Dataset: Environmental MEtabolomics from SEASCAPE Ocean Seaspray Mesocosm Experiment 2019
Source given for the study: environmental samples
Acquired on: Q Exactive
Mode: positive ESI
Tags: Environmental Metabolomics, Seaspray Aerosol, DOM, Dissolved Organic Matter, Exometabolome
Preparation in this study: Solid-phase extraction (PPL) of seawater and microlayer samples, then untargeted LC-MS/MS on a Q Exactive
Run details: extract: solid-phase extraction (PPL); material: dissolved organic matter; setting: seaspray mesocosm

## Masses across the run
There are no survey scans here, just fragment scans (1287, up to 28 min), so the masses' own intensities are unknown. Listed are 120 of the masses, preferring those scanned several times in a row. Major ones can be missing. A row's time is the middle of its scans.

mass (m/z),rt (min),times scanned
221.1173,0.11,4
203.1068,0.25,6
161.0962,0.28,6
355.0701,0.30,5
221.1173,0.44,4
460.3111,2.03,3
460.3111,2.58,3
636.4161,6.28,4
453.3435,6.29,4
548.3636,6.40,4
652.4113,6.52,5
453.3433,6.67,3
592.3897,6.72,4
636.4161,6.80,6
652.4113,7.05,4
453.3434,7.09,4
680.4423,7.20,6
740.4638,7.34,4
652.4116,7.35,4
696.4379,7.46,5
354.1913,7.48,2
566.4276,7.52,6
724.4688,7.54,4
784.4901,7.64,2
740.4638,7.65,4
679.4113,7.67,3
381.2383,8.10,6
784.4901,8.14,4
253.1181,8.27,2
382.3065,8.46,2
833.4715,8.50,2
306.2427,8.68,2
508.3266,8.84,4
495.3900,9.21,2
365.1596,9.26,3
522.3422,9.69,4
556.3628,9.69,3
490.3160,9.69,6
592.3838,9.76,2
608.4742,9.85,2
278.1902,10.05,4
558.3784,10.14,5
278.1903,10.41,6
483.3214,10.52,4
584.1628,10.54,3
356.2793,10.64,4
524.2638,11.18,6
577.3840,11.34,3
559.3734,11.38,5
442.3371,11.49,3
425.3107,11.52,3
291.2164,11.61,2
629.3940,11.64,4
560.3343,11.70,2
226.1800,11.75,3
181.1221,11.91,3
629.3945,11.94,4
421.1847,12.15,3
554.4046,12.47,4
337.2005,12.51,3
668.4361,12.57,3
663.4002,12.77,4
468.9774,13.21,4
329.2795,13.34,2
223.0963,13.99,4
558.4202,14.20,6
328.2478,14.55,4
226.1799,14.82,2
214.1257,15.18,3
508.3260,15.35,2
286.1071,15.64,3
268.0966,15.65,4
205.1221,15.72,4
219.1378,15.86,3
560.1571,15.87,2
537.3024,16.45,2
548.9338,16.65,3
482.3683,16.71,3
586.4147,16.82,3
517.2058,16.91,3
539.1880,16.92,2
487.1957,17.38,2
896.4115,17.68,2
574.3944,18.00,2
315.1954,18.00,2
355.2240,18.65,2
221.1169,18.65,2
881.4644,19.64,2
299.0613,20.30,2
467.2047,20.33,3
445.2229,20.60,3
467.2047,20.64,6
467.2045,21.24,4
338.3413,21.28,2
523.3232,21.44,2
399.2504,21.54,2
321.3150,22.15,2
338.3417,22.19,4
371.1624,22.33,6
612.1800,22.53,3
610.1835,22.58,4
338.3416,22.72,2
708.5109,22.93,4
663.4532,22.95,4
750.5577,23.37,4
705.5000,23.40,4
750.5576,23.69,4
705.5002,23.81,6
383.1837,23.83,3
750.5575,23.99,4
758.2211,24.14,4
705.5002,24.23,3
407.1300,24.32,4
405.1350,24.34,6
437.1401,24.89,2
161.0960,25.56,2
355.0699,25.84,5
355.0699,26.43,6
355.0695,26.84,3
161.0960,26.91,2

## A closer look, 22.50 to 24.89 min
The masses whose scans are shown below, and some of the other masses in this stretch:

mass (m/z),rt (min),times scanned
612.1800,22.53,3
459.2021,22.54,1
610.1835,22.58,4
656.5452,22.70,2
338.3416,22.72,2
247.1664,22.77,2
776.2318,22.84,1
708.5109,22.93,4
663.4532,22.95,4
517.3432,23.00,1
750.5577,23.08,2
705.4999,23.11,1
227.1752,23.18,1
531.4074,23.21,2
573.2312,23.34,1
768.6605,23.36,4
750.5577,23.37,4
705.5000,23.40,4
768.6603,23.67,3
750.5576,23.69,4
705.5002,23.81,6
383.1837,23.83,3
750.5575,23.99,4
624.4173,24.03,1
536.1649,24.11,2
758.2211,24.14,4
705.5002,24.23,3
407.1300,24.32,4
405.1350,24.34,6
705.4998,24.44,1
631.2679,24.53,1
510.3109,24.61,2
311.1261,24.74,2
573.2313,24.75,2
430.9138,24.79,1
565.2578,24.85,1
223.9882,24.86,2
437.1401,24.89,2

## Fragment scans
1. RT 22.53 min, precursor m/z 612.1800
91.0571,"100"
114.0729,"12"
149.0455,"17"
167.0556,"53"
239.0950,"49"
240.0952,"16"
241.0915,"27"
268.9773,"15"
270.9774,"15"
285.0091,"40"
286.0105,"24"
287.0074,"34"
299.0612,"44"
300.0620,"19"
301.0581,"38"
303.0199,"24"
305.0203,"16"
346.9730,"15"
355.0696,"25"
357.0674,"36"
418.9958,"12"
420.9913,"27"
Likely siloxane background ion. A better scan would help confirm this.

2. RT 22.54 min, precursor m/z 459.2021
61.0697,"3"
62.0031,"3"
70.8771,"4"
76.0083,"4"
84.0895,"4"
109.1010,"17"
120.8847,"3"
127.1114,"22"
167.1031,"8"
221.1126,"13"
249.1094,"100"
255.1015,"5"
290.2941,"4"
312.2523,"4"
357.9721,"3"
Likely formula C20H36O8S ([M+Na]+, ion C20H36NaO8S+). A better scan would help confirm this.
Annotated peaks: 255.1015 C11H20NaO3S+ | 249.1094 C12H18NaO4+ | 167.1031 C8H16NaO2+ | 127.1114 C8H15O+ | 109.1010 C8H13+

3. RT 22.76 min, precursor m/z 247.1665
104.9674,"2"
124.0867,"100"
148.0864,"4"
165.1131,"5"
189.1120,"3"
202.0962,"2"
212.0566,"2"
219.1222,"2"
Best ion formula, uncertain: C12H19N6+.
Annotated peaks: 165.1131 C8H13N4+ (C4H6N2 lost) | 148.0864 C8H10N3+ (C4H9N3 lost) | 124.0867 C6H10N3+

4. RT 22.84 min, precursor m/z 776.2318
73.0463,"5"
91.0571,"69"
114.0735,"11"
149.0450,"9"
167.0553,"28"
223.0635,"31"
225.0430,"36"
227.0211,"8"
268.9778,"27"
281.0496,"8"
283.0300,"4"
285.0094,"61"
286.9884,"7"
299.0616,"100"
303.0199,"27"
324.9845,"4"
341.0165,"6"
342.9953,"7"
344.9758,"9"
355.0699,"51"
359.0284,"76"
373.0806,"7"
Likely siloxane background ion.

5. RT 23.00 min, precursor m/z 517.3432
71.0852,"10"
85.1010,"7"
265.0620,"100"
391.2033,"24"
Best ion formula, uncertain: C31H50O4P+. Likely class: Organic phosphoric acids and derivatives. A better scan would help confirm this.
Annotated peaks: 391.2033 C22H32O4P+ | 265.0620 C13H14O4P+ | 85.1010 C6H13+ | 71.0852 C5H11+

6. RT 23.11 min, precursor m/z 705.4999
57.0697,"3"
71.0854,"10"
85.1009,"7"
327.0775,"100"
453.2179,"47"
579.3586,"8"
Best ion formula, uncertain: C45H70O4P+. Likely class: Organic phosphoric acids and derivatives.
Annotated peaks: 579.3586 C36H52O4P+ | 453.2179 C27H34O4P+ | 327.0775 C18H16O4P+ | 85.1009 C6H13+ | 71.0854 C5H11+
Structure candidates for C45H69O4P [M+H]+, most likely first: tris(2-nonylphenyl) phosphate, CCCCCCCCCc1ccccc1OP(=O)(Oc1ccccc1CCCCCCCCC)Oc1ccccc1CCCCCCCCC, p=9% | tris[2-(7-methyloctyl)phenyl] phosphate, CC(C)CCCCCCc1ccccc1OP(=O)(Oc1ccccc1CCCCCCC(C)C)Oc1ccccc1CCCCCCC(C)C, p=7% | tris(4-nonylphenyl) phosphate, CCCCCCCCCc1ccc(OP(=O)(Oc2ccc(CCCCCCCCC)cc2)Oc2ccc(CCCCCCCCC)cc2)cc1, p=7% | CCCCCCC(C)(C)c1ccc(OP(=O)(Oc2ccc(C(C)(C)CCCCCC)cc2)Oc2ccc(C(C)(C)CCCCCC)cc2)cc1 (in silico), p=4% | none of these, p=73%

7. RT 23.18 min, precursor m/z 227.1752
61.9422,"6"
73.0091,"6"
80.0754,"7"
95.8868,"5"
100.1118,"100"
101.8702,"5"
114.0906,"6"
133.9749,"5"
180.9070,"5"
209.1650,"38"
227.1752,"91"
Likely formula C12H22N2O2 ([M+H]+, ion C12H23N2O2+).
Annotated peaks: 227.1752 precursor | 209.1650 C12H21N2O+ (H2O lost) | 114.0906 C6H12NO+ | 100.1118 C6H14N+

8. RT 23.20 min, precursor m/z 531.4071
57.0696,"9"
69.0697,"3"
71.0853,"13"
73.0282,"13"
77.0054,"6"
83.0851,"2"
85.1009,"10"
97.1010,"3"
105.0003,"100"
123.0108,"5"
[M+H]+ of C30H58O5S; probably CCCCCCCCCCCCOC(=O)CCSCCC(=O)OCCCCCCC(O)CCCCC or a near isomer. Likely class: Carboxylic acids and derivatives.
Annotated peaks: 123.0108 C3H7O3S+ | 105.0003 C3H5O2S+ | 85.1009 C6H13+ | 77.0054 C2H5OS+ | 73.0282 C3H5O2+ | 71.0853 C5H11+ | 57.0696 C4H9+

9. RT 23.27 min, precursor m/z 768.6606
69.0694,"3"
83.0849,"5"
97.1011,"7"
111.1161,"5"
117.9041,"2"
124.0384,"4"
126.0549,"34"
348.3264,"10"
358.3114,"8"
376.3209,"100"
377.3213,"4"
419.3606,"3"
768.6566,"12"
Best ion formula, uncertain: C48H86N3O4+.
Annotated peaks: 768.6566 precursor | 376.3209 C24H42NO2+ | 348.3264 C23H42NO+ | 126.0549 C6H8NO2+ | 111.1161 C8H15+ | 97.1011 C7H13+ | 83.0849 C6H11+

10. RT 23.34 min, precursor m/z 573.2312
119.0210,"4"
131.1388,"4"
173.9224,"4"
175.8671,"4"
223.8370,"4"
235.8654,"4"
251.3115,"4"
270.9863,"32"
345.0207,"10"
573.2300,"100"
Best ion formula, uncertain: C28H38NaO11+. A better scan would help confirm this.
Annotated peaks: 573.2300 precursor | 345.0207 C14H10NaO9+

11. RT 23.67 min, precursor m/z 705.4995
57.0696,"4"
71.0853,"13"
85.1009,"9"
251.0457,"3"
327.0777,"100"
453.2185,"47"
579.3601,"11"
Best ion formula, uncertain: C45H70O4P+. Likely class: Organic phosphoric acids and derivatives.
Annotated peaks: 579.3601 C36H52O4P+ | 453.2185 C27H34O4P+ | 327.0777 C18H16O4P+ | 85.1009 C6H13+ | 71.0853 C5H11+ | 57.0696 C4H9+
Structure candidates for C45H69O4P [M+H]+, most likely first: tris(2-nonylphenyl) phosphate, CCCCCCCCCc1ccccc1OP(=O)(Oc1ccccc1CCCCCCCCC)Oc1ccccc1CCCCCCCCC, p=9% | tris[2-(7-methyloctyl)phenyl] phosphate, CC(C)CCCCCCc1ccccc1OP(=O)(Oc1ccccc1CCCCCCC(C)C)Oc1ccccc1CCCCCCC(C)C, p=7% | tris(4-nonylphenyl) phosphate, CCCCCCCCCc1ccc(OP(=O)(Oc2ccc(CCCCCCCCC)cc2)Oc2ccc(CCCCCCCCC)cc2)cc1, p=7% | CCCCCCC(C)(C)c1ccc(OP(=O)(Oc2ccc(C(C)(C)CCCCCC)cc2)Oc2ccc(C(C)(C)CCCCCC)cc2)cc1 (in silico), p=4% | none of these, p=73%

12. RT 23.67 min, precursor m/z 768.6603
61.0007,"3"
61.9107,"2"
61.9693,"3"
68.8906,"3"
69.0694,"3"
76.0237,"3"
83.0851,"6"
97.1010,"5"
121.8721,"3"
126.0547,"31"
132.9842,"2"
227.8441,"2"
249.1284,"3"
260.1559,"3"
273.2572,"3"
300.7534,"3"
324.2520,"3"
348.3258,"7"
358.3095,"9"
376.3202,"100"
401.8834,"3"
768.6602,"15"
Best ion formula, uncertain: C48H86N3O4+.
Annotated peaks: 768.6602 precursor | 376.3202 C24H42NO2+ | 358.3095 C24H40NO+ | 348.3258 C23H42NO+ | 126.0547 C6H8NO2+ | 97.1010 C7H13+ | 83.0851 C6H11+

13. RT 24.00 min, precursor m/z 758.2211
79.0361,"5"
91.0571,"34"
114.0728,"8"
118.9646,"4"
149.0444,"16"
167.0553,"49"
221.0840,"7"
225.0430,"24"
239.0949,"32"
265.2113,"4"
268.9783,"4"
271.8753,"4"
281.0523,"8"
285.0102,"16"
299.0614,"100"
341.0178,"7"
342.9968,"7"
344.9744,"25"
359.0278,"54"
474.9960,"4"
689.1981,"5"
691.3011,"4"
Likely siloxane background ion.

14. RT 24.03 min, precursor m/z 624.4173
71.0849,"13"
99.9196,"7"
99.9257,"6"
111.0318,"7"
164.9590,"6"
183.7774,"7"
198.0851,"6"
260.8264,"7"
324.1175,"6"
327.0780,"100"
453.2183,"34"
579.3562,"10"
Best ion formula, uncertain: C38H59NO4P+. This ion alone may not settle the call.
Annotated peaks: 453.2183 C27H34O4P+ | 327.0780 C18H16O4P+ | 71.0849 C5H11+

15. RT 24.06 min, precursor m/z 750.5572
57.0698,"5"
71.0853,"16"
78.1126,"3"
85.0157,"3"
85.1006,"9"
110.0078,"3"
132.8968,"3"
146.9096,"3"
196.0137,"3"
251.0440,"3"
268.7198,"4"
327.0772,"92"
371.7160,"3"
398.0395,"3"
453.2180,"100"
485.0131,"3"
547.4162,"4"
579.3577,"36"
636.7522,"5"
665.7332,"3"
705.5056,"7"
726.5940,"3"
Low-mass fragments fit 85.1006 C6H13+, 71.0853 C5H11+, 57.0698 C4H9+.

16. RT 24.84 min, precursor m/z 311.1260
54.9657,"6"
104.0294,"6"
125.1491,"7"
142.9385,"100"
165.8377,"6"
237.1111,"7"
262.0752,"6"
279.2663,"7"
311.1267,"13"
Ion formula C14H28ClOS2+; adduct and structure open. A better scan would help confirm this.
Annotated peaks: 311.1267 precursor | 142.9385 C2H4ClOS2+

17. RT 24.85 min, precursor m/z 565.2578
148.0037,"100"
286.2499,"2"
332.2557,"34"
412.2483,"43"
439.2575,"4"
Likely formula C23H46N2O8S2 ([M+Na]+, ion C23H46N2NaO8S2+). This ion alone may not settle the call.
Annotated peaks: 412.2483 C20H39NNaO4S+ | 332.2557 C19H35NNaO2+

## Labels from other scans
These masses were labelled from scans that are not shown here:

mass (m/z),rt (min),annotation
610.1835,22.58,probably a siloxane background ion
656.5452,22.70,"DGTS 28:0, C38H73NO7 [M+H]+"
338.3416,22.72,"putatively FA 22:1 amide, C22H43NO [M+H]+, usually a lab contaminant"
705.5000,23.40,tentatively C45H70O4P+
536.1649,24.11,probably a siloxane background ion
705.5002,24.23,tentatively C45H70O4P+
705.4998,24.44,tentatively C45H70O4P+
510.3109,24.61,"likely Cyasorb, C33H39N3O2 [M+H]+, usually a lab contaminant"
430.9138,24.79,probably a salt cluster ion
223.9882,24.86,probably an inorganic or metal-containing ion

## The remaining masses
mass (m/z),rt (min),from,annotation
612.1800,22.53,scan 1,probably a siloxane background ion
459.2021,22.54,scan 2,probably C20H36O8S [M+Na]+
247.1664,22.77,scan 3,tentatively C12H19N6+
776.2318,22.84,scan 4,probably a siloxane background ion
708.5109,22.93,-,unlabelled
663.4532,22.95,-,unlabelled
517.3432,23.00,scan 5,tentatively C31H50O4P+
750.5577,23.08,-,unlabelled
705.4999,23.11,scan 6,tentatively C45H70O4P+
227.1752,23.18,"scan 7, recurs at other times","probably C12H22N2O2 [M+H]+ (perhaps background, or a peak's tail)"
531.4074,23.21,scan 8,"likely CCCCCCCCCCCCOC(=O)CCSCCC(=O)OCCCCCCC(O)CCCCC or an isomer, C30H58O5S [M+H]+, usually a lab contaminant"
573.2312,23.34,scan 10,tentatively C28H38NaO11+
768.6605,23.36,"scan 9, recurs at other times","tentatively C48H86N3O4+ (perhaps background, or a peak's tail)"
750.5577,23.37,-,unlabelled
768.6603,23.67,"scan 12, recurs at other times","tentatively C48H86N3O4+ (perhaps background, or a peak's tail)"
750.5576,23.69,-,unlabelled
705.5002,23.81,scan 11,tentatively C45H70O4P+
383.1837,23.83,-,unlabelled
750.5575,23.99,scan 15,unlabelled
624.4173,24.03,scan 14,tentatively C38H59NO4P+
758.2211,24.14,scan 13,probably a siloxane background ion
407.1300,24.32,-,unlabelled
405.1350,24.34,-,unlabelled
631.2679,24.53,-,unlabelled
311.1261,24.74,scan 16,probably C14H28ClOS2+
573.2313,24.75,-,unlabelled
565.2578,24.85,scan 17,probably C23H46N2O8S2 [M+Na]+
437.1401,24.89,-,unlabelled